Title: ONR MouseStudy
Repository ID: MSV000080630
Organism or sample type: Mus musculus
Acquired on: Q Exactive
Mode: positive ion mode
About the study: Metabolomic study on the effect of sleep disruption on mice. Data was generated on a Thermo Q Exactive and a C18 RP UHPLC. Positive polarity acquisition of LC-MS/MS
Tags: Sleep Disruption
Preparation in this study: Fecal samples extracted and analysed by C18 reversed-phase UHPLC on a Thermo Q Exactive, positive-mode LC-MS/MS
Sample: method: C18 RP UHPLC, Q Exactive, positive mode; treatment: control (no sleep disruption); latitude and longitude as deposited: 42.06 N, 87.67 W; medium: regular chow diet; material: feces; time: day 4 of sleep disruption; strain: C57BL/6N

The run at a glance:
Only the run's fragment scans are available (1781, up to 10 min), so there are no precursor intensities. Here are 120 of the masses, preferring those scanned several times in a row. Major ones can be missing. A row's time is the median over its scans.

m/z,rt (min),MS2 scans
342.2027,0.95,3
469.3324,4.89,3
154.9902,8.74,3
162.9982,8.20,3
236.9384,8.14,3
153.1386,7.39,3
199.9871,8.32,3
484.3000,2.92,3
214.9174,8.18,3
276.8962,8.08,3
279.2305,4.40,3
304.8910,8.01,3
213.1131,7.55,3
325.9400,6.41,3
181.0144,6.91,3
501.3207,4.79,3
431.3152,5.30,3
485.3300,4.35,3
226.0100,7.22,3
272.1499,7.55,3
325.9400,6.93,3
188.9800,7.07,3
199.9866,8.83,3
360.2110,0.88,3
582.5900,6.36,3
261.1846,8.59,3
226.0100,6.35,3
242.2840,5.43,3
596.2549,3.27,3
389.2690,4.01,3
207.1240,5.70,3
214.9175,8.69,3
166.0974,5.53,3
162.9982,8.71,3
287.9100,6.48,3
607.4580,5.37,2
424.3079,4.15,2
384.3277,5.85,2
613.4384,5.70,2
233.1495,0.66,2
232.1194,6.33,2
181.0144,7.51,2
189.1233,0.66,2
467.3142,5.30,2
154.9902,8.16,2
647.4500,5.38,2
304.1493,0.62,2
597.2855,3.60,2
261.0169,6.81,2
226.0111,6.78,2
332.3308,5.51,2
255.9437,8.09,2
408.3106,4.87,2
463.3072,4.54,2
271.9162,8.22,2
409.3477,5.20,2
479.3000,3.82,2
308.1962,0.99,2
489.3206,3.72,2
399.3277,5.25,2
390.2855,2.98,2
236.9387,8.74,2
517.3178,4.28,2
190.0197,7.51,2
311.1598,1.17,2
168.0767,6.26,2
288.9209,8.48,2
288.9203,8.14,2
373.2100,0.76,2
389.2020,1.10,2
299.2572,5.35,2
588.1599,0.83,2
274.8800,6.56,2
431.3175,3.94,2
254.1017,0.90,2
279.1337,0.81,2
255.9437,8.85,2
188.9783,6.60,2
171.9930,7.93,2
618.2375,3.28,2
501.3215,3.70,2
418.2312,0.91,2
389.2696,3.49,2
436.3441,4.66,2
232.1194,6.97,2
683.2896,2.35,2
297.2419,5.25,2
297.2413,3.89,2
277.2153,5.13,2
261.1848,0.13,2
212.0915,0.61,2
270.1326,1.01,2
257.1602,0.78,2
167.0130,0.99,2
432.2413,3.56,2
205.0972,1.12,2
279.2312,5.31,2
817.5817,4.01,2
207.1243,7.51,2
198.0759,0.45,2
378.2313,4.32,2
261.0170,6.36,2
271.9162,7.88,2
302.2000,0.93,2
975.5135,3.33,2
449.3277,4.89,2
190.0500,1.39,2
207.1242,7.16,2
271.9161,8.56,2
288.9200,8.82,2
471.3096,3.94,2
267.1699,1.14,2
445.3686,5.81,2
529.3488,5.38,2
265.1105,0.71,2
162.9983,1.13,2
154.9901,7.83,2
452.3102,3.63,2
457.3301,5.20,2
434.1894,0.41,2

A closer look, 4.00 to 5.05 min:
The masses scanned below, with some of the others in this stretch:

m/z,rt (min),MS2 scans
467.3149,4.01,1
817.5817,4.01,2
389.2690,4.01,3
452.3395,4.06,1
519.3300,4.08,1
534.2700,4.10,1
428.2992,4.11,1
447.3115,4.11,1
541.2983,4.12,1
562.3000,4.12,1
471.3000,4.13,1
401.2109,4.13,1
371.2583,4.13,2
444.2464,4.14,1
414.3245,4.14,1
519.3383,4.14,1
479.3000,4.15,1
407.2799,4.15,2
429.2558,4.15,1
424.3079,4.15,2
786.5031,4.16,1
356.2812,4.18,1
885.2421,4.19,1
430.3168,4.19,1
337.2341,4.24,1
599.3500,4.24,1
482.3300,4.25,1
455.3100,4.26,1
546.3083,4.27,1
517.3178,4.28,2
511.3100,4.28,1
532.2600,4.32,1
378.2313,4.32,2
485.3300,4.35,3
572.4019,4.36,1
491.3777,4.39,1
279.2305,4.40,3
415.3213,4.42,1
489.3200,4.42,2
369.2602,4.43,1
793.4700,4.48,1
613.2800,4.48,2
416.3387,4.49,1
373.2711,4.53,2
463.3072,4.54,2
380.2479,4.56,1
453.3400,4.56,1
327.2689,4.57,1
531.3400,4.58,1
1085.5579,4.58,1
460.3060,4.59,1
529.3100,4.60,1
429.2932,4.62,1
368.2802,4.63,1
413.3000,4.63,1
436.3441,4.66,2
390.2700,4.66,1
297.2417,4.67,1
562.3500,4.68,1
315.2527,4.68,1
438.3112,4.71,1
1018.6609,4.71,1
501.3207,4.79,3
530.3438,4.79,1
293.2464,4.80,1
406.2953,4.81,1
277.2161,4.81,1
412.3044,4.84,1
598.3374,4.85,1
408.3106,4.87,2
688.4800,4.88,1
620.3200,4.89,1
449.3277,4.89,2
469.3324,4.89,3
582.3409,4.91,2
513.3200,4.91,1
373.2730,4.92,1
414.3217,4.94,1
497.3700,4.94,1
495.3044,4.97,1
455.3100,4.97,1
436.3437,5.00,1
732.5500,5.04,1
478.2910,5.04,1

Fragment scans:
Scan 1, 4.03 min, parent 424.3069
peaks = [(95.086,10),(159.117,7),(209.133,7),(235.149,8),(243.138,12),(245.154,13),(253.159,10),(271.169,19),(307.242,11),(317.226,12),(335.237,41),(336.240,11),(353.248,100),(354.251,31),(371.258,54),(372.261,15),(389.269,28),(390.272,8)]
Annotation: [M+NH4]+ of C24H38O5; probably 3-Dehydrocholic acid, CC(CCC(=O)O)C1CCC2C3C(O)CC4CC(=O)CCC4(C)C3CC(O)C12C or a near isomer. This scan alone may not settle the call.
Peak assignments: 95.086 C7H11+; 159.117 C12H15+; 209.133 C16H17+; 307.242 C23H31+; 335.237 C24H31O+; 353.248 C24H33O2+; 371.258 C24H35O3+ (loss of 2 H2O + NH3); 389.269 C24H37O4+ (loss of H2O + NH3)
Structure candidates for C24H38O5 [M+NH4]+, most likely first: 3-Dehydrocholic acid, CC(CCC(=O)O)C1CCC2C3C(O)CC4CC(=O)CCC4(C)C3CC(O)C12C, p=0.35; something else, p=0.65

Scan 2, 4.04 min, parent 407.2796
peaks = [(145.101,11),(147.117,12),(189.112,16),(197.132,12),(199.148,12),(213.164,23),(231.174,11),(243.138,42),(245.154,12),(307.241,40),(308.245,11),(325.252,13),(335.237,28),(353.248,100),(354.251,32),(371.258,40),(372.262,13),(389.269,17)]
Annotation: Comes out with scan 1, and together they fit one molecule, C24H38O5, as [M+NH4]+ there and [M+H]+ here. From this scan alone: Level 3: C24H38O5 | [M+H]+ | 3-alpha-7-beta-12-keto or isomer | CC(CCC(=O)O)C1CCC2C3C(O)CC4CC(O)CCC4(C)C3CC(=O)C12C. Compound class: Lipids and lipid-like molecules > Steroids and steroid derivatives.
Peak assignments: 145.101 C11H13+; 147.117 C11H15+; 197.132 C15H17+; 199.148 C15H19+; 213.164 C16H21+; 231.174 C16H23O+; 245.154 C16H21O2+; 307.241 C23H31+; 325.252 C23H33O+; 335.237 C24H31O+; 353.248 C24H33O2+ (loss of 3 H2O); 371.258 C24H35O3+ (loss of 2 H2O); 389.269 C24H37O4+ (loss of H2O)

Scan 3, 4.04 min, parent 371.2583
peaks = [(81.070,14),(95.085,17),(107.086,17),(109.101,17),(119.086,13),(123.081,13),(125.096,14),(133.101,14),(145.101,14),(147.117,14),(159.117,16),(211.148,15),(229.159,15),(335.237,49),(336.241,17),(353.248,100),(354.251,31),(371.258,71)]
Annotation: Appears at about the same time as scan 1, and the two masses fit one molecule, C24H38O5, as [M+NH4]+ there and [M+H-2H2O]+ here. That would make the ion C24H35O3+.
Peak assignments: 81.070 C6H9+; 95.085 C7H11+; 107.086 C8H11+; 109.101 C8H13+; 119.086 C9H11+; 123.081 C8H11O+; 125.096 C8H13O+; 133.101 C10H13+; 145.101 C11H13+; 147.117 C11H15+; 159.117 C12H15+; 211.148 C16H19+; 229.159 C16H21O+; 335.237 C24H31O+ (loss of 2 H2O); 353.248 C24H33O2+ (loss of H2O); 371.258 C24H35O3+ (precursor)
Structure candidates for C24H38O5 [M+H-2H2O]+, most likely first: CC(CCC(=O)O)C1CCC2C3C(=CC(O)C12C)C1(C)CCC(O)CC1CC3O, p=0.12; CC(CCC(=O)O)C1CCC2C3C(=O)C(O)C4CC(O)CCC4(C)C3CCC12C, p=0.10; CC(CCC(=O)O)C1CCC2C3C(O)C=C4CC(O)CCC4(C)C3C(O)CC12C, p=0.03; something else, p=0.75

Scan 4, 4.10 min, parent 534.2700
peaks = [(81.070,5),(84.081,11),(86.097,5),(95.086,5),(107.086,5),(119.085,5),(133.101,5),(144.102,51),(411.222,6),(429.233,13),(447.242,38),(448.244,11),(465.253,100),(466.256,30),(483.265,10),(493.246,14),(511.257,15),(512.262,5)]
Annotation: Small ions: 107.086 C8H11+, 95.086 C7H11+, 84.081 C5H10N+, 81.070 C6H9+.

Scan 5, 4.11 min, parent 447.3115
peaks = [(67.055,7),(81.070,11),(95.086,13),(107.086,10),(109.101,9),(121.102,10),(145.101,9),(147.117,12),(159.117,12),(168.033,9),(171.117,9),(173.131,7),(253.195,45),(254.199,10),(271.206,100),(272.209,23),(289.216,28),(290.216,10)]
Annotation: Likely formula C27H42O5 ([M+H]+, ion C27H43O5+). Likely class: Steroids and steroid derivatives.
Peak assignments: 67.055 C5H7+; 81.070 C6H9+; 95.086 C7H11+; 107.086 C8H11+; 109.101 C8H13+; 145.101 C11H13+; 147.117 C11H15+; 159.117 C12H15+; 171.117 C13H15+; 173.131 C13H17+; 253.195 C19H25+; 271.206 C19H27O+; 289.216 C19H29O2+

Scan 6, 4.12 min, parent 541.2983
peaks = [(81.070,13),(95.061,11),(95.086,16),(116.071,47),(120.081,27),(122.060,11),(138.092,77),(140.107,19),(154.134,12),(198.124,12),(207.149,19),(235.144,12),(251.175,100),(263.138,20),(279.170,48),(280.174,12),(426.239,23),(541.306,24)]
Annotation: Likely formula C29H40N4O6 ([M+H]+, ion C29H41N4O6+).
Peak assignments: 81.070 C6H9+; 95.061 C5H7N2+; 95.086 C7H11+; 116.071 C5H10NO2+; 120.081 C8H10N+; 122.060 C7H8NO+; 138.092 C8H12NO+; 140.107 C8H14NO+; 154.134 C8H16N3+; 198.124 C9H16N3O2+; 207.149 C12H19N2O+; 235.144 C13H19N2O2+; 251.175 C14H23N2O2+; 263.138 C14H19N2O3+; 279.170 C15H23N2O3+; 426.239 C24H32N3O4+; 541.306 C29H41N4O6+ (precursor)

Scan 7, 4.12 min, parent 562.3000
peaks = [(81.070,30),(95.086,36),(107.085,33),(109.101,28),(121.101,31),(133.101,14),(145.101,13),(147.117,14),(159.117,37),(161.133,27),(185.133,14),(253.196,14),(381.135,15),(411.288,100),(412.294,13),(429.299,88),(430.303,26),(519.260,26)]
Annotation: Best ion formula, uncertain: C27H48NO9S+. This ion alone may not settle the call.
Peak assignments: 81.070 C6H9+; 95.086 C7H11+; 107.085 C8H11+; 109.101 C8H13+; 133.101 C10H13+; 145.101 C11H13+; 147.117 C11H15+; 159.117 C12H15+; 161.133 C12H17+; 185.133 C14H17+; 253.196 C19H25+; 519.260 C25H43O9S+ (loss of C2H5N)

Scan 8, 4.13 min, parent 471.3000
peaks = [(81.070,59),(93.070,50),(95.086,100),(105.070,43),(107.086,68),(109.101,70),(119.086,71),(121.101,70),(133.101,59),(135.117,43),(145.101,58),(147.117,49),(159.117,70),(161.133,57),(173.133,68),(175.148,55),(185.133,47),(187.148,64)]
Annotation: Small ions: 173.133 C13H17+, 161.133 C12H17+, 159.117 C12H15+, 147.117 C11H15+, 145.101 C11H13+, 135.117 C10H15+, 133.101 C10H13+, 119.086 C9H11+, 109.101 C8H13+, 107.086 C8H11+, 105.070 C8H9+, 95.086 C7H11+, 93.070 C7H9+, 81.070 C6H9+. Tentative formulas, best first: C31H39N2O2+ 0.15.

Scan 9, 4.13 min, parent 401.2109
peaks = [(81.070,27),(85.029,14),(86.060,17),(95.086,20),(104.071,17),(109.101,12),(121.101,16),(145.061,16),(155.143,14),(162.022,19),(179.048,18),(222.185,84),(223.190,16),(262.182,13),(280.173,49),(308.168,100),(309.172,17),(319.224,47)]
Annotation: Likely formula C19H32N2O5S ([M+H]+, ion C19H33N2O5S+).
Peak assignments: 81.070 C6H9+; 85.029 C4H5O2+; 86.060 C4H8NO+; 95.086 C7H11+; 104.071 C4H10NO2+; 109.101 C8H13+; 145.061 C5H9N2O3+; 155.143 C10H19O+; 162.022 C5H8NO3S+; 222.185 C14H24NO+; 262.182 C16H24NO2+; 280.173 C16H26NOS+; 308.168 C17H26NO2S+ (loss of C2H7NO3); 319.224 C15H31N2O5+ (loss of C4H2S)

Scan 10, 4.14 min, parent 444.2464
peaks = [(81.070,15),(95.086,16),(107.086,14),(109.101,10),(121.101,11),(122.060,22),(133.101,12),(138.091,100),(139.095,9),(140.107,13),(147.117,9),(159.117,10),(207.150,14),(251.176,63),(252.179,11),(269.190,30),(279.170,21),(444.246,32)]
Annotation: Small ions: 159.117 C12H15+, 147.117 C11H15+, 133.101 C10H13+, 109.101 C8H13+, 107.086 C8H11+, 95.086 C7H11+, 81.070 C6H9+.

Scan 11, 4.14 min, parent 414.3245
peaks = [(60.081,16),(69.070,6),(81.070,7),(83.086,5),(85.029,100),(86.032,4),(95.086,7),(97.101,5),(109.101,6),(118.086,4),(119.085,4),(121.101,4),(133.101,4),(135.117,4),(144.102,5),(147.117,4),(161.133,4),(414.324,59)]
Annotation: Likely formula C23H43NO5 ([M+H]+, ion C23H44NO5+). This scan alone may not settle the call.
Peak assignments: 60.081 C3H10N+; 69.070 C5H9+; 81.070 C6H9+; 83.086 C6H11+; 85.029 C4H5O2+; 95.086 C7H11+; 97.101 C7H13+; 109.101 C8H13+; 118.086 C5H12NO2+; 119.085 C9H11+; 144.102 C7H14NO2+; 414.324 C23H44NO5+ (precursor)

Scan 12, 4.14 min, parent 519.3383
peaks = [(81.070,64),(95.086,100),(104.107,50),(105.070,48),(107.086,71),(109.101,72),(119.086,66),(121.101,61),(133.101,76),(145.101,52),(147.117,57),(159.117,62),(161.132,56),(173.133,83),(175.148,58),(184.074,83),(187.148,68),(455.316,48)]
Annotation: Small ions: 173.133 C13H17+, 161.132 C12H17+, 159.117 C12H15+, 147.117 C11H15+, 145.101 C11H13+, 133.101 C10H13+, 119.086 C9H11+, 109.101 C8H13+, 107.086 C8H11+, 105.070 C8H9+, 104.107 C5H14NO+, 95.086 C7H11+, 81.070 C6H9+.

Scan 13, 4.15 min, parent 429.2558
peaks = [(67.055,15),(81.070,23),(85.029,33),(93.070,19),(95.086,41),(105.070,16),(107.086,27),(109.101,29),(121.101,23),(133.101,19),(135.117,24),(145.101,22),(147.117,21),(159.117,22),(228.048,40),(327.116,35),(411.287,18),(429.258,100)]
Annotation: Small ions: 159.117 C12H15+, 147.117 C11H15+, 145.101 C11H13+, 135.117 C10H15+, 133.101 C10H13+, 109.101 C8H13+, 107.086 C8H11+, 105.070 C8H9+, 95.086 C7H11+, 93.070 C7H9+, 85.029 C4H5O2+, 81.070 C6H9+, 67.055 C5H7+.

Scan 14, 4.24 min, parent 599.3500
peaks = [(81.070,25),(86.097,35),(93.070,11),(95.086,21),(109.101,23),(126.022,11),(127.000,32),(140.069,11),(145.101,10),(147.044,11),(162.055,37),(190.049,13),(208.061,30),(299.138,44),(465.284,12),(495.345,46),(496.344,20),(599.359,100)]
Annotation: Small ions: 145.101 C11H13+, 109.101 C8H13+, 95.086 C7H11+, 93.070 C7H9+, 86.097 C5H12N+, 81.070 C6H9+.

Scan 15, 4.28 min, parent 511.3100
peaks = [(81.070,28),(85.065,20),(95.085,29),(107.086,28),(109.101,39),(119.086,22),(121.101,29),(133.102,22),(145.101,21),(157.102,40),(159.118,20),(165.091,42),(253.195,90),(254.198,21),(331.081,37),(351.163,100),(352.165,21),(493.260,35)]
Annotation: Small ions: 159.118 C12H15+, 157.102 C12H13+, 145.101 C11H13+, 133.102 C10H13+, 119.086 C9H11+, 109.101 C8H13+, 107.086 C8H11+, 95.085 C7H11+, 81.070 C6H9+. Tentative formulas, best first: C24H47O11+ 0.35.

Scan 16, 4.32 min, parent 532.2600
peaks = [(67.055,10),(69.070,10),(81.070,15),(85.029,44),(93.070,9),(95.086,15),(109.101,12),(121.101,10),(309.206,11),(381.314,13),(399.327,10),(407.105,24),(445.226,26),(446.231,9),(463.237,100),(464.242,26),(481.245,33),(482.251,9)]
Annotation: Small ions: 109.101 C8H13+, 95.086 C7H11+, 93.070 C7H9+, 85.029 C4H5O2+, 81.070 C6H9+, 69.070 C5H9+, 67.055 C5H7+. Tentative formulas, best first: C29H39KN3O4+ 0.46.

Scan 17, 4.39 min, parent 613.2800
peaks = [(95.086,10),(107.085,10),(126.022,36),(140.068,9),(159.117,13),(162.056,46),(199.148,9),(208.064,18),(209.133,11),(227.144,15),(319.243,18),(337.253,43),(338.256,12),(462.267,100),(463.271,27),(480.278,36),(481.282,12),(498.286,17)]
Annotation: Tentatively 3-Sulfocholyltaurine, CC(CCC(=O)NCCS(=O)(=O)O)C1CCC2C3C(O)CC4CC(OS(=O)(=O)O)CCC4(C)C3CC(O)C12C or a related isomer (C26H45NO10S2, [M+NH4]+). Likely class: Steroids and steroid derivatives.
Peak assignments: 95.086 C7H11+; 107.085 C8H11+; 126.022 C2H8NO3S+; 159.117 C12H15+; 162.056 C9H8NO2+; 199.148 C15H19+; 208.064 C7H14NO4S+; 227.144 C16H19O+
Structure candidates for C26H45NO10S2 [M+NH4]+, most likely first: 3-Sulfocholyltaurine, CC(CCC(=O)NCCS(=O)(=O)O)C1CCC2C3C(O)CC4CC(OS(=O)(=O)O)CCC4(C)C3CC(O)C12C, p=0.28; CC(CCC(=O)NCCS(=O)(=O)O)C1CCC2C3C(OS(=O)(=O)O)CC4CC(O)CCC4(C)C3CC(O)C12C, p=0.14; CC(CCC(=O)NCCS(=O)(=O)O)C1CCC2C3C(O)CC4CC(O)CCC4(C)C3CC(OS(=O)(=O)O)C12C (in silico), p=0.03; something else, p=0.55

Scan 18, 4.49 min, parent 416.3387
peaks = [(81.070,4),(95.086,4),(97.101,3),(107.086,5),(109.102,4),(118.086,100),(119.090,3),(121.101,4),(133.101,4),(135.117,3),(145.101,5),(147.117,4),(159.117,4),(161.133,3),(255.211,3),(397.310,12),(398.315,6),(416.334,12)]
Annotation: Best ion formula, uncertain: C23H46NO5+. This scan alone may not settle the call.
Peak assignments: 95.086 C7H11+; 107.086 C8H11+; 109.102 C8H13+; 118.086 C5H12NO2+; 145.101 C11H13+; 147.117 C11H15+; 159.117 C12H15+; 416.334 C23H46NO5+ (precursor)

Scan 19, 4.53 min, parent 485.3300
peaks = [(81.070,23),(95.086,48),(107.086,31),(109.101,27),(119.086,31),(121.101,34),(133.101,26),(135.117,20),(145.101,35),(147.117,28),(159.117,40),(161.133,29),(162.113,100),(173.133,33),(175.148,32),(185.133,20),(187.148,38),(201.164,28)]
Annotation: Likely formula C30H44O5 ([M+H]+, ion C30H45O5+). Likely class: Prenol lipids.
Peak assignments: 81.070 C6H9+; 95.086 C7H11+; 107.086 C8H11+; 109.101 C8H13+; 119.086 C9H11+; 133.101 C10H13+; 135.117 C10H15+; 145.101 C11H13+; 147.117 C11H15+; 159.117 C12H15+; 161.133 C12H17+; 173.133 C13H17+; 175.148 C13H19+; 185.133 C14H17+; 187.148 C14H19+; 201.164 C15H21+

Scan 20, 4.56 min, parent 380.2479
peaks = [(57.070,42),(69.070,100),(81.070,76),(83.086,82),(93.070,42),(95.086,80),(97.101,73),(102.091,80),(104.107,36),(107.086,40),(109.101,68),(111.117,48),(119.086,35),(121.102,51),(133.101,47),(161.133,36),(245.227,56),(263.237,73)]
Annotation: Small ions: 161.133 C12H17+, 133.101 C10H13+, 119.086 C9H11+, 111.117 C8H15+, 109.101 C8H13+, 107.086 C8H11+, 104.107 C5H14NO+, 97.101 C7H13+, 95.086 C7H11+, 93.070 C7H9+, 83.086 C6H11+, 81.070 C6H9+, 69.070 C5H9+, 57.070 C4H9+.

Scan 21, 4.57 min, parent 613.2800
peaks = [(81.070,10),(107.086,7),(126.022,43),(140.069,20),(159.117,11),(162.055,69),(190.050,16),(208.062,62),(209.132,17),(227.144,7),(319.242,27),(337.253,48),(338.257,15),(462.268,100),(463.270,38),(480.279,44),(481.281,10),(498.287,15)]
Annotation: Tentatively 3-Sulfocholyltaurine, CC(CCC(=O)NCCS(=O)(=O)O)C1CCC2C3C(O)CC4CC(OS(=O)(=O)O)CCC4(C)C3CC(O)C12C or a related isomer (C26H45NO10S2, [M+NH4]+). Likely class: Steroids and steroid derivatives.
Peak assignments: 81.070 C6H9+; 107.086 C8H11+; 126.022 C2H8NO3S+; 159.117 C12H15+; 162.055 C9H8NO2+; 190.050 C10H8NO3+; 208.062 C10H10NO4+; 227.144 C16H19O+
Structure candidates for C26H45NO10S2 [M+NH4]+, most likely first: 3-Sulfocholyltaurine, CC(CCC(=O)NCCS(=O)(=O)O)C1CCC2C3C(O)CC4CC(OS(=O)(=O)O)CCC4(C)C3CC(O)C12C, p=0.14; CC(CCC(=O)NCCS(=O)(=O)O)C1CCC2C3C(OS(=O)(=O)O)CC4CC(O)CCC4(C)C3CC(O)C12C, p=0.07; CC(CCC(=O)NCCS(=O)(=O)O)C1CCC2C3C(O)CC4CC(O)CCC4(C)C3CC(OS(=O)(=O)O)C12C (in silico), p=0.03; something else, p=0.76

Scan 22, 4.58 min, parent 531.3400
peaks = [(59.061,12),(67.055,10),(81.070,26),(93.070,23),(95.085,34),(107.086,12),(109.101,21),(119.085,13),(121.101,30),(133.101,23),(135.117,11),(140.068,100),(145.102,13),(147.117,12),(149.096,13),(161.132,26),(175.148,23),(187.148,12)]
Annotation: Small ions: 161.132 C12H17+, 147.117 C11H15+, 145.102 C11H13+, 135.117 C10H15+, 133.101 C10H13+, 119.085 C9H11+, 109.101 C8H13+, 107.086 C8H11+, 95.085 C7H11+, 93.070 C7H9+, 81.070 C6H9+, 67.055 C5H7+, 59.061 C2H7N2+.

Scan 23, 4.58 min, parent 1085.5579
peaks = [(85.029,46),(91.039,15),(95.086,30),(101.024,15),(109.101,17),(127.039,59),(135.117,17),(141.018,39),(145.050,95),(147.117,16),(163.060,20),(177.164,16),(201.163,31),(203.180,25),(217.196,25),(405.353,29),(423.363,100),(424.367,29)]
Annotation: Likely formula C54H84O22 ([M+H]+, ion C54H85O22+).
Peak assignments: 85.029 C4H5O2+; 91.039 C3H7O3+; 95.086 C7H11+; 101.024 C4H5O3+; 109.101 C8H13+; 127.039 C6H7O3+; 135.117 C10H15+; 141.018 C6H5O4+; 145.050 C6H9O4+; 147.117 C11H15+; 163.060 C6H11O5+; 177.164 C13H21+; 201.163 C15H21+; 203.180 C15H23+; 217.196 C16H25+; 405.353 C30H45+; 423.363 C30H47O+
Structure candidates for C54H84O22 [M+H]+, most likely first: CC1=C(O)C(=O)CC(OC2CC(C)(C)CC3C4=CCC5C6(C)CCC(OC7OC(C(=O)O)C(O)C(O)C7OC7OC(CO)C(O)C(O)C7OC7OC(CO)C(O)C(O)C7O)C(C)(CO)C6CCC5(C)C4(C)CCC23C)O1, p=0.23; CC1=C(O)C(=O)CC(OC23CCC(C)(C)CC2C2=CCC4C5(C)CCC(OC6OC(C(=O)O)C(O)C(O)C6OC6OC(CO)C(O)C(O)C6OC6OC(CO)C(O)C(O)C6O)C(C)(CO)C5CCC4(C)C2(C)CC3C)O1, p=0.03; something else, p=0.74

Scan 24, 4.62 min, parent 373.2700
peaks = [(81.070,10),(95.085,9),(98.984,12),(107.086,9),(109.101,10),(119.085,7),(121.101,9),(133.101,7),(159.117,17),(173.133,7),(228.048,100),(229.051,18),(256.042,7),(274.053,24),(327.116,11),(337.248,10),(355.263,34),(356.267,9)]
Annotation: Neutral losses: 2 H2O to 337.248. Small ions: 173.133 C13H17+, 159.117 C12H15+, 133.101 C10H13+, 119.085 C9H11+, 109.101 C8H13+, 107.086 C8H11+, 95.085 C7H11+, 81.070 C6H9+.

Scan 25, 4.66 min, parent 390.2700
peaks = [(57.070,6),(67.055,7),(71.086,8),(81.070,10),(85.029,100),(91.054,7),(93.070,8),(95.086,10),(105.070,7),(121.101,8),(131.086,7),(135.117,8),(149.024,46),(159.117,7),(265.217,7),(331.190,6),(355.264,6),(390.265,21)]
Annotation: Small ions: 159.117 C12H15+, 135.117 C10H15+, 131.086 C10H11+, 105.070 C8H9+, 95.086 C7H11+, 93.070 C7H9+, 91.054 C7H7+, 85.029 C4H5O2+, 81.070 C6H9+, 71.086 C5H11+, 67.055 C5H7+, 57.070 C4H9+.

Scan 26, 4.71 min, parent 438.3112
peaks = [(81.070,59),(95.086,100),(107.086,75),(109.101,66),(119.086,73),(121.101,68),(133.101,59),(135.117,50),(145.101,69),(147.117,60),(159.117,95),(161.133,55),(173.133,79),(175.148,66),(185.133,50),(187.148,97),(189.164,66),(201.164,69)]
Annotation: Best ion formula, uncertain: C29H41O3+. What was isolated is the M+1 isotope of that ion.

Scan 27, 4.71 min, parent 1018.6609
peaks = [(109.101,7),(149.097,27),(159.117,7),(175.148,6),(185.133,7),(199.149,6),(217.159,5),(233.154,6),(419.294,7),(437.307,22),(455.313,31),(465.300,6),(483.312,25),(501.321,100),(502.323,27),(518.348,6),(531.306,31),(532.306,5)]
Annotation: Likely formula C30H44O6 ([2M+NH4]+, ion C60H92NO12+). This ion alone may not settle the call.
Peak assignments: 109.101 C8H13+; 149.097 C10H13O+; 159.117 C12H15+; 175.148 C13H19+; 185.133 C14H17+; 199.149 C15H19+; 217.159 C15H21O+; 233.154 C15H21O2+; 419.294 C29H39O2+; 455.313 C29H43O4+; 465.300 C30H41O4+; 483.312 C30H43O5+; 501.321 C30H45O6+; 518.348 C30H48NO6+

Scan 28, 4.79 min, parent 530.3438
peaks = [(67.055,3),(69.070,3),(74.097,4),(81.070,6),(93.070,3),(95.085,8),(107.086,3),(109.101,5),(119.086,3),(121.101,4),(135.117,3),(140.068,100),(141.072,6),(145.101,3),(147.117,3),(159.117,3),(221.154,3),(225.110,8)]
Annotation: Small ions: 109.101 C8H13+, 95.085 C7H11+, 81.070 C6H9+.

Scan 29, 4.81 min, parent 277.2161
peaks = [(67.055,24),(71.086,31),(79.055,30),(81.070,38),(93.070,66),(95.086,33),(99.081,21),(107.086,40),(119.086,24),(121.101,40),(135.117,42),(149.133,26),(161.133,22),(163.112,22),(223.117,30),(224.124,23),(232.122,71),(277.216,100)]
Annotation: The ion is C18H29O2+. Likely class: Fatty Acyls.
Peak assignments: 67.055 C5H7+; 71.086 C5H11+; 79.055 C6H7+; 81.070 C6H9+; 93.070 C7H9+; 95.086 C7H11+; 99.081 C6H11O+; 107.086 C8H11+; 119.086 C9H11+; 135.117 C10H15+; 149.133 C11H17+; 161.133 C12H17+; 163.112 C11H15O+; 277.216 C18H29O2+ (precursor)

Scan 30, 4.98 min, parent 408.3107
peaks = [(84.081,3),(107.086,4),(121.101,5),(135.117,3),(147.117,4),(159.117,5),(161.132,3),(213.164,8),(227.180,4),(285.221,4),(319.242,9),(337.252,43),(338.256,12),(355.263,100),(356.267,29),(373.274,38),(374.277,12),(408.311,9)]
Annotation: Tentatively 7alpha-hydroxy-3-oxo-5beta-cholan-24-oate, CC(CCC(=O)O)C1CCC2C3C(O)CC4CC(=O)CCC4(C)C3CCC12C or a related isomer (C24H38O4, [M+NH4]+). Likely class: Steroids and steroid derivatives.
Peak assignments: 107.086 C8H11+; 147.117 C11H15+; 159.117 C12H15+; 213.164 C16H21+; 319.242 C24H31+; 337.252 C24H33O+; 355.263 C24H35O2+ (loss of 2 H2O + NH3); 373.274 C24H37O3+ (loss of H2O + NH3); 408.311 C24H42NO4+ (precursor)
Structure candidates for C24H38O4 [M+NH4]+, most likely first: 7alpha-hydroxy-3-oxo-5beta-cholan-24-oate, CC(CCC(=O)O)C1CCC2C3C(O)CC4CC(=O)CCC4(C)C3CCC12C, p=0.41; 12alpha-hydroxy-3-oxo-5beta-cholan-24-oate, CC(CCC(=O)O)C1CCC2C3CCC4CC(=O)CCC4(C)C3CC(O)C12C, p=0.24; 3beta-Hydroxy-11-oxo-5beta-cholan-24-oic Acid, CC(CCC(=O)O)C1CCC2C3CCC4CC(O)CCC4(C)C3C(=O)CC12C, p=0.06; CC(CCC(=O)O)C1CCC2C3CC(=O)C4CC(O)CCC4(C)C3CCC12C, p=0.05; something else, p=0.24

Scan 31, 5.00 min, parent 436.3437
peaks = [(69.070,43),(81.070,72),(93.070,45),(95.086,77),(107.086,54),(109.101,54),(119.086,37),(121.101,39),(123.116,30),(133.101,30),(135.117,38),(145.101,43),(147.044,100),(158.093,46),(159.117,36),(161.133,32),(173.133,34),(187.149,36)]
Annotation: Best ion formula, uncertain: C26H46NO4+. This scan alone may not settle the call.
Peak assignments: 69.070 C5H9+; 81.070 C6H9+; 93.070 C7H9+; 95.086 C7H11+; 107.086 C8H11+; 109.101 C8H13+; 119.086 C9H11+; 123.116 C9H15+; 133.101 C10H13+; 135.117 C10H15+; 145.101 C11H13+; 147.044 C9H7O2+; 159.117 C12H15+; 161.133 C12H17+; 173.133 C13H17+; 187.149 C14H19+

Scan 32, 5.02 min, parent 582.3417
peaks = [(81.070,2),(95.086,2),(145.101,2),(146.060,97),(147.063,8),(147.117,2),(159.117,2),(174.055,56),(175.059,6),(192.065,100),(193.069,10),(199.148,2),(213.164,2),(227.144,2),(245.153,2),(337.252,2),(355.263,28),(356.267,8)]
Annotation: Likely formula C34H47NO7 ([M+H]+, ion C34H48NO7+). Likely class: Steroids and steroid derivatives. This scan alone may not settle the call.
Peak assignments: 146.060 C9H8NO+; 174.055 C10H8NO2+; 192.065 C10H10NO3+; 355.263 C24H35O2+
Structure candidates for C34H47NO7 [M+H]+, most likely first: CC(CCC(=O)O)C1CCC2C3C(O)CC4CC(OC(=O)CC5C(=O)Nc6ccccc65)CCC4(C)C3CC(O)C12C (in silico), p=0.15; something else, p=0.85

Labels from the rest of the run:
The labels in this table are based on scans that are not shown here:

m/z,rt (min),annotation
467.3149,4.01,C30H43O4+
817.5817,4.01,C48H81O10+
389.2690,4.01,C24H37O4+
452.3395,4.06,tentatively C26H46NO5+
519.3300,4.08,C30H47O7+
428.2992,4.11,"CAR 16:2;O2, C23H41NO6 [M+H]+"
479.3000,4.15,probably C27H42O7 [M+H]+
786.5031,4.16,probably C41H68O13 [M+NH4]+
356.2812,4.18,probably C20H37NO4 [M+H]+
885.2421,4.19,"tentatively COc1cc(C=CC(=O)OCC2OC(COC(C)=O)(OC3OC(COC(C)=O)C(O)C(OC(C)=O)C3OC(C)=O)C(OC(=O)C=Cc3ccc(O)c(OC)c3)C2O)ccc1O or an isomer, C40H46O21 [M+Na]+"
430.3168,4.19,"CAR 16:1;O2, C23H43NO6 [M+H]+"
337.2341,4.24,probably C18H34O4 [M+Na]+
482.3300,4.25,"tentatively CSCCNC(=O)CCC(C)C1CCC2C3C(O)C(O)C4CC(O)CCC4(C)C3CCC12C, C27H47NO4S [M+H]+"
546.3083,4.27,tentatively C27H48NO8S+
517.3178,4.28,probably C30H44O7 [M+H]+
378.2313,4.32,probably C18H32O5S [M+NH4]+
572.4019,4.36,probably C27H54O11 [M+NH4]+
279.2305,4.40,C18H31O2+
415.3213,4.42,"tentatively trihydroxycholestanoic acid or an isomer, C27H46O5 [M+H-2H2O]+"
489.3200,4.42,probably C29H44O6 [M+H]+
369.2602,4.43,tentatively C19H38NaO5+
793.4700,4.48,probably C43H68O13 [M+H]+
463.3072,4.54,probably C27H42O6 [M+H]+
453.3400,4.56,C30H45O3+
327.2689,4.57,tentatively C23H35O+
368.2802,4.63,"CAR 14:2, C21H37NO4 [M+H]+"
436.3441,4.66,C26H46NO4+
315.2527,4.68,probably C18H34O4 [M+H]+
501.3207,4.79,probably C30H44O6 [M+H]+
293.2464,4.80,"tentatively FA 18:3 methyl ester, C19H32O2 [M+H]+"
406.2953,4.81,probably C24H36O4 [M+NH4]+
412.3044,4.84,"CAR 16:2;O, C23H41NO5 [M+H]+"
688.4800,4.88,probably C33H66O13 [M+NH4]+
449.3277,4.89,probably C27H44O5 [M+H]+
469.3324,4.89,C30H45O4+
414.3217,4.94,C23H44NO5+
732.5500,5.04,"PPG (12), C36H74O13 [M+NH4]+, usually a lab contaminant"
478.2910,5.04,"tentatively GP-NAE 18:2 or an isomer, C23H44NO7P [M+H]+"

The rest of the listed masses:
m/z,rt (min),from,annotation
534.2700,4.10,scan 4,unknown
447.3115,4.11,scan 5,probably C27H42O5 [M+H]+
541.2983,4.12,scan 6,probably C29H40N4O6 [M+H]+
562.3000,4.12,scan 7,tentatively C27H48NO9S+
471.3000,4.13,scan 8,unknown
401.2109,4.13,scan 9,probably C19H32N2O5S [M+H]+
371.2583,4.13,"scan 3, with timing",probably [M+H-2H2O]+ of the molecule that gives 424.3079 (likely 3-Dehydrocholic acid or an isomer)
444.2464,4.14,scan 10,unknown
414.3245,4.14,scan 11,probably C23H43NO5 [M+H]+
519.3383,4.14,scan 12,unknown
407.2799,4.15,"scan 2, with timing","tentatively 3-alpha-7-beta-12-keto or an isomer, C24H38O5 [M+H]+, though it may just be [M+H]+ of the molecule that gives 424.3079 (likely 3-Dehydrocholic acid or an isomer)"
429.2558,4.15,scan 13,unknown
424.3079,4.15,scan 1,"likely 3-Dehydrocholic acid or an isomer, C24H38O5 [M+NH4]+"
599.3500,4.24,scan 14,unknown
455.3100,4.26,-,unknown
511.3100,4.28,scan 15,unknown
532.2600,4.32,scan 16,unknown
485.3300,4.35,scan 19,probably C30H44O5 [M+H]+
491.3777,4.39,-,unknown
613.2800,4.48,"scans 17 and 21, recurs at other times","tentatively 3-Sulfocholyltaurine or an isomer, C26H45NO10S2 [M+NH4]+ (perhaps background, or a peak's tail)"
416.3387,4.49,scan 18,tentatively C23H46NO5+
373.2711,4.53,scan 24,unknown
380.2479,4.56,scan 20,unknown
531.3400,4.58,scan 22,unknown
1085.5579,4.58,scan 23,probably C54H84O22 [M+H]+
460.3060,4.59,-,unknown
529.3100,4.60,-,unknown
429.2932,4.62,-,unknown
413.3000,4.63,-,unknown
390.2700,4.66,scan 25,unknown
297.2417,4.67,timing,probably [M+H-H2O]+ of the molecule that gives 315.2527 (C18H34O4)
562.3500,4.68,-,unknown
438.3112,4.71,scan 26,perhaps an isotope peak of C29H41O3+
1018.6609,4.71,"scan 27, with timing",probably [2M+NH4]+ of the molecule that gives 501.3207 (C30H44O6)
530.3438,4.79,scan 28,unknown
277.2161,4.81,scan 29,C18H29O2+
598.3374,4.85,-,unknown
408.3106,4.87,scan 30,"tentatively 7alpha-hydroxy-3-oxo-5beta-cholan-24-oate or an isomer, C24H38O4 [M+NH4]+"
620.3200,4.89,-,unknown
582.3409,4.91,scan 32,probably C34H47NO7 [M+H]+
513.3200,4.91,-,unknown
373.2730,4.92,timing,probably [M+H-H2O]+ of the molecule that gives 408.3106 (tentatively 7alpha-hydroxy-3-oxo-5beta-cholan-24-oate or an isomer)
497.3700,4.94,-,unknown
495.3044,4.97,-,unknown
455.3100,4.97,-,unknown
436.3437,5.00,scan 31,tentatively C26H46NO4+

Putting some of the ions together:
- At 4.15 min, 2 masses probably come from one molecule, likely 3-Dehydrocholic acid or an isomer (C24H38O5): 424.3079 [M+NH4]+ and 371.2583 [M+H-2H2O]+.
- At 4.68 min, 2 masses probably come from one molecule, C18H34O4: 315.2527 [M+H]+ and 297.2417 [M+H-H2O]+.
- At 4.79 min, 2 masses probably come from one molecule, C30H44O6: 501.3207 [M+H]+ and 1018.6609 [2M+NH4]+.
- At 4.87 min, 2 masses probably come from one molecule, tentatively 7alpha-hydroxy-3-oxo-5beta-cholan-24-oate or an isomer (C24H38O4): 408.3106 [M+NH4]+ and 373.2730 [M+H-H2O]+.